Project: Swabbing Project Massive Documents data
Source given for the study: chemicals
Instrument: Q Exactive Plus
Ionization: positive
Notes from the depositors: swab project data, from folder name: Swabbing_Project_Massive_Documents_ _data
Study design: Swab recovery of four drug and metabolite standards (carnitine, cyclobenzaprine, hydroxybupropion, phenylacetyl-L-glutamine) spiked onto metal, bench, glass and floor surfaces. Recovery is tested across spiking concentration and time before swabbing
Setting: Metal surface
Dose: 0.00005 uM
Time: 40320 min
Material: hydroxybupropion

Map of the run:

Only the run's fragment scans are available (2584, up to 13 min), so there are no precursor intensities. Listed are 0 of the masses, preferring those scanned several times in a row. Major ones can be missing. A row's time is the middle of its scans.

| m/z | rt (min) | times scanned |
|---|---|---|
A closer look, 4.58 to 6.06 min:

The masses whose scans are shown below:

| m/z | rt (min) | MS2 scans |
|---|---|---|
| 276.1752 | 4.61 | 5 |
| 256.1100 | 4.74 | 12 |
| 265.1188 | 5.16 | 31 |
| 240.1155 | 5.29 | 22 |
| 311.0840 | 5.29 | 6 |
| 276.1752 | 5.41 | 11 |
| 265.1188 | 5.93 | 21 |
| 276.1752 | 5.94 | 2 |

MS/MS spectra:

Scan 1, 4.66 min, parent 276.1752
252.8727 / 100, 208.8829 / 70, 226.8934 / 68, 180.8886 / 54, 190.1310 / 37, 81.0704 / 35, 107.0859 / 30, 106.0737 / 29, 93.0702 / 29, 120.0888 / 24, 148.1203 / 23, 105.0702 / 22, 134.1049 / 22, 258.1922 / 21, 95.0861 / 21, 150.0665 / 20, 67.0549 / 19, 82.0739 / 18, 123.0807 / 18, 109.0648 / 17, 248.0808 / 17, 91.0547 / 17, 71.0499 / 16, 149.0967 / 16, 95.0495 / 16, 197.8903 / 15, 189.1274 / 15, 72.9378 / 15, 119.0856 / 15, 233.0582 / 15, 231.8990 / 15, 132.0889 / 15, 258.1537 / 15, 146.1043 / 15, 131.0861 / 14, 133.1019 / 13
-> Ion formula C20H22N+; adduct and structure open. A better scan would help confirm this. Some main peaks are unassigned, so the spectrum may be mixed.

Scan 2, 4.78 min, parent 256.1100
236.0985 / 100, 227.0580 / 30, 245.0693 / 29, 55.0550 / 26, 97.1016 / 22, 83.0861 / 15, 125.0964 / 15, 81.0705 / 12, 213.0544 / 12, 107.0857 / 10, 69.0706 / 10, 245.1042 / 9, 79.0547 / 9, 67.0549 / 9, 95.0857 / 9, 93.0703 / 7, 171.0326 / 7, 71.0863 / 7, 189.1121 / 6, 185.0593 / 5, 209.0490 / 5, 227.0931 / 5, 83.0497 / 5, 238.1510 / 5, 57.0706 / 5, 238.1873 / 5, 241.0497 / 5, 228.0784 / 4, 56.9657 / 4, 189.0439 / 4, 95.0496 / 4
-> Ion formula probably C13H19ClNO2+. A better scan would help confirm this. Some main peaks are unassigned, so the spectrum may be mixed.

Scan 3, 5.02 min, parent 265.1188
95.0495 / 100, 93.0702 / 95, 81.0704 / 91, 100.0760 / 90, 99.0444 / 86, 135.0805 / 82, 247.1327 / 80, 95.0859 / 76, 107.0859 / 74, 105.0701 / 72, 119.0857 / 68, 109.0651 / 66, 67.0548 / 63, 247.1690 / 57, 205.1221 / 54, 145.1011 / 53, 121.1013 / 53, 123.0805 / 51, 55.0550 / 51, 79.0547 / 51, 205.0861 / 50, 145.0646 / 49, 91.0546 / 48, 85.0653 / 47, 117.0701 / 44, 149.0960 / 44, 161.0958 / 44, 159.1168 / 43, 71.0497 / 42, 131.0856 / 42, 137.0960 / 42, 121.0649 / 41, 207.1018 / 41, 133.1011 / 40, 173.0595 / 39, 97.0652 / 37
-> Likely Phenylacetylglutamine, NC(=O)CCC(NC(=O)Cc1ccccc1)C(=O)O (C13H16N2O4, [M+H]+). Class: Carboxylic acids and derivatives. A better scan would help confirm this.
Peak formulas, by exact mass: 55.0550 C4H7+; 67.0548 C5H7+ (loss of C8H10N2O4); 71.0497 C4H7O+ (loss of C9H10N2O3); 79.0547 C6H7+ from *c1ccccc1; 81.0704 C6H9+ (loss of C7H8N2O4); 85.0653 C5H9O+ (loss of C8H8N2O3); 91.0546 C7H7+ benzyl/tropylium; 93.0702 C7H9+ from *Cc1ccccc1; 95.0495 C6H7O+ (loss of C7H10N2O3); 95.0859 C7H11+ (loss of C6H6N2O4); 97.0652 C6H9O+ (loss of C7H8N2O3); 99.0444 C5H7O2+ (loss of C8H10N2O2); 100.0760 C5H10NO+ (loss of C8H7NO3); 105.0701 C8H9+ (loss of C5H8N2O4); 107.0859 C8H11+ (loss of C5H6N2O4); 109.0651 C7H9O+ (loss of C6H8N2O3); 117.0701 C9H9+ (loss of C4H8N2O4); 119.0857 C9H11+ (loss of C4H6N2O4); 121.0649 C8H9O+ from *C(=O)Cc1ccccc1; 123.0805 C8H11O+ (loss of C5H6N2O3); 131.0856 C10H11+ (loss of C3H6N2O4); 133.1011 C10H13+ (loss of C3H4N2O4); 135.0805 C9H11O+ (loss of C4H6N2O3); 137.0960 C9H13O+ (loss of C4H4N2O3); 145.0646 C10H9O+ (loss of C3H8N2O3); 145.1011 C11H13+ (loss of C2H4N2O4); 149.0960 C10H13O+ (loss of C3H4N2O3); 159.1168 C12H15+ (loss of CH2N2O4); 161.0958 C11H13O+ (loss of C2H4N2O3); 173.0595 C11H9O2+ (loss of C2H8N2O2); 205.0861 C12H13O3+ (loss of CH4N2O); 207.1018 C12H15O3+ (loss of CH2N2O)
Candidates for C13H16N2O4 [M+H]+, with the chance of each: Phenylacetylglutamine, NC(=O)CCC(NC(=O)Cc1ccccc1)C(=O)O (75%); other (25%)

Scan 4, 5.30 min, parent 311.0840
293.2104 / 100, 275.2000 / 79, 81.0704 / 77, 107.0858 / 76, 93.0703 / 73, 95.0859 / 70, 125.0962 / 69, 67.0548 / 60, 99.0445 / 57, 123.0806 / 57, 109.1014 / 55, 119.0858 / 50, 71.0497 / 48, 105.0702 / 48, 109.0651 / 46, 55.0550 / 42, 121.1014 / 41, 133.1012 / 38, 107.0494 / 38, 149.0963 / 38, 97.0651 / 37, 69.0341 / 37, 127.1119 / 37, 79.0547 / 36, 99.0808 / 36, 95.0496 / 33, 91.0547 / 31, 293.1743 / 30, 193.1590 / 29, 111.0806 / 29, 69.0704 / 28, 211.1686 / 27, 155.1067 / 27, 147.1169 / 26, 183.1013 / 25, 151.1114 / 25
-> By mass alone: 119.0858 C9H11+, 109.1014 C8H13+, 107.0858 C8H11+, 105.0702 C8H9+, 95.0859 C7H11+, 93.0703 C7H9+, 91.0547 C7H7+, 81.0704 C6H9+, 79.0547 C6H7+, 71.0497 C4H7O+, 69.0704 C5H9+, 69.0341 C4H5O+, 67.0548 C5H7+, 55.0550 C4H7+.

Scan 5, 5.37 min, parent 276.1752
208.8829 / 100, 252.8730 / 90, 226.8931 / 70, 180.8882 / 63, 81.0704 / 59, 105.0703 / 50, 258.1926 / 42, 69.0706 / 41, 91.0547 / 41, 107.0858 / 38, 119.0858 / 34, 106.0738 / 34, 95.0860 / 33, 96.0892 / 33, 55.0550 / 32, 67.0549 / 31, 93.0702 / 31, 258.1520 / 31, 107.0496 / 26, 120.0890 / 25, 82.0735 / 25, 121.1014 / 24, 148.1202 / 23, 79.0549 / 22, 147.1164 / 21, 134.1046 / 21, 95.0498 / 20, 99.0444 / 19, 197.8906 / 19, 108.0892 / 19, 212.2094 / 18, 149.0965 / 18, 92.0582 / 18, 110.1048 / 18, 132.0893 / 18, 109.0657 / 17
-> Ion formula probably C20H22N+. A better scan would help confirm this.

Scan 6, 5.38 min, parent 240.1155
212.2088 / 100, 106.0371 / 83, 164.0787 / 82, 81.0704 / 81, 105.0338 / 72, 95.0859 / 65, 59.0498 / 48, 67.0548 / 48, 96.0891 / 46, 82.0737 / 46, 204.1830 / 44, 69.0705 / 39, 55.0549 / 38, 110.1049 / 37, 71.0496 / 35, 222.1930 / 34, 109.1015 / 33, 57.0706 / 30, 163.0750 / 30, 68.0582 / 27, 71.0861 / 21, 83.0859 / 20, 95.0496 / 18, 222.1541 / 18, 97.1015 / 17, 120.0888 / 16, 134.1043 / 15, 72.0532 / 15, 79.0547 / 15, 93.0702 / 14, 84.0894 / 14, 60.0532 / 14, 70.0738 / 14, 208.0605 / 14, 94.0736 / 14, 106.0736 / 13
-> Ion formula probably C13H19ClNO+. A better scan would help confirm this.

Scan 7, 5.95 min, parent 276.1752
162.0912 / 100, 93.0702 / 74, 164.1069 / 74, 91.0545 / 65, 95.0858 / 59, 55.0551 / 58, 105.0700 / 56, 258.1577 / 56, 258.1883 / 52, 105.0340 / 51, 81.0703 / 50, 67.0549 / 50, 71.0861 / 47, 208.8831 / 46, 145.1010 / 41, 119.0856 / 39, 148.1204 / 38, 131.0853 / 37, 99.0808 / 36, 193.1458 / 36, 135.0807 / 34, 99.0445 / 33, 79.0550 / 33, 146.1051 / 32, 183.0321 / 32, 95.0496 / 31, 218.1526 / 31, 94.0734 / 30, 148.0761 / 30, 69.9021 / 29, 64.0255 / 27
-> Ion formula probably C20H22N+. A better scan would help confirm this.

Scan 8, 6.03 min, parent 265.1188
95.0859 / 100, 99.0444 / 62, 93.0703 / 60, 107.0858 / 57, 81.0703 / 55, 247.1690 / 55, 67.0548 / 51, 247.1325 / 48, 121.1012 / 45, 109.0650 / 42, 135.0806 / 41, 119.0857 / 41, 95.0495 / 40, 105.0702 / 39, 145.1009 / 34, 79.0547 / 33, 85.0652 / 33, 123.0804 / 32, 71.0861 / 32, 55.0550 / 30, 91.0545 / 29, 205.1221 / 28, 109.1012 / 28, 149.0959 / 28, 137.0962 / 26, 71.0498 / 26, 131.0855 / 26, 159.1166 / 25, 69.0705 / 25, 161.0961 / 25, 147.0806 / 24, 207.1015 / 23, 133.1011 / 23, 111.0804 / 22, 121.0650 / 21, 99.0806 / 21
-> Ion formula probably C13H17N2O4+. A better scan would help confirm this.
Peak formulas, by exact mass: 55.0550 C4H7+; 67.0548 C5H7+ (loss of C8H10N2O4); 69.0705 C5H9+ (loss of C8H8N2O4); 71.0498 C4H7O+ (loss of C9H10N2O3); 71.0861 C5H11+ (loss of C8H6N2O4); 79.0547 C6H7+ (loss of C7H10N2O4); 81.0703 C6H9+ (loss of C7H8N2O4); 85.0652 C5H9O+ (loss of C8H8N2O3); 91.0545 C7H7+ (loss of C6H10N2O4); 93.0703 C7H9+ (loss of C6H8N2O4); 95.0495 C6H7O+ (loss of C7H10N2O3); 95.0859 C7H11+ (loss of C6H6N2O4); 99.0444 C5H7O2+ (loss of C8H10N2O2); 99.0806 C6H11O+ (loss of C7H6N2O3); 105.0702 C8H9+ (loss of C5H8N2O4); 107.0858 C8H11+ (loss of C5H6N2O4); 109.0650 C7H9O+ (loss of C6H8N2O3); 109.1012 C8H13+ (loss of C5H4N2O4); 111.0804 C7H11O+ (loss of C6H6N2O3); 119.0857 C9H11+ (loss of C4H6N2O4); 121.0650 C8H9O+ (loss of C5H8N2O3); 123.0804 C8H11O+ (loss of C5H6N2O3); 131.0855 C10H11+ (loss of C3H6N2O4); 133.1011 C10H13+ (loss of C3H4N2O4); 135.0806 C9H11O+ (loss of C4H6N2O3); 137.0962 C9H13O+ (loss of C4H4N2O3); 145.1009 C11H13+ (loss of C2H4N2O4); 147.0806 C10H11O+ (loss of C3H6N2O3); 149.0959 C10H13O+ (loss of C3H4N2O3); 159.1166 C12H15+ (loss of CH2N2O4); 161.0961 C11H13O+ (loss of C2H4N2O3); 207.1015 C12H15O3+ (loss of CH2N2O)
Candidates for C13H16N2O4 [M+H]+, with the chance of each: Phenylacetylglutamine, NC(=O)CCC(NC(=O)Cc1ccccc1)C(=O)O (18%); other (82%)

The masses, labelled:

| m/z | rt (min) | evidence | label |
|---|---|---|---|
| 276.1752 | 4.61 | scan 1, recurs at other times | probably C20H22N+ (the spectrum may be mixed) (perhaps background, or a peak's tail) |
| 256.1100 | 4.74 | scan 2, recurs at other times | tentatively C13H19ClNO2+ (the spectrum may be mixed) (perhaps background, or a peak's tail) |
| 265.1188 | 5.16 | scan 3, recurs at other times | likely Phenylacetylglutamine, C13H16N2O4 [M+H]+ (perhaps background, or a peak's tail) |
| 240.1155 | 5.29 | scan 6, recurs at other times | tentatively C13H19ClNO+ (perhaps background, or a peak's tail) |
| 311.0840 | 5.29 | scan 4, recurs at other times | unknown (perhaps background, or a peak's tail) |
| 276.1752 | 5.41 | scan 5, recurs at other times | tentatively C20H22N+ (perhaps background, or a peak's tail) |
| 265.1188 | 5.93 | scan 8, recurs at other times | tentatively C13H17N2O4+ (perhaps background, or a peak's tail) |
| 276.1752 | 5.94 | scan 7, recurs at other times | tentatively C20H22N+ (perhaps background, or a peak's tail) |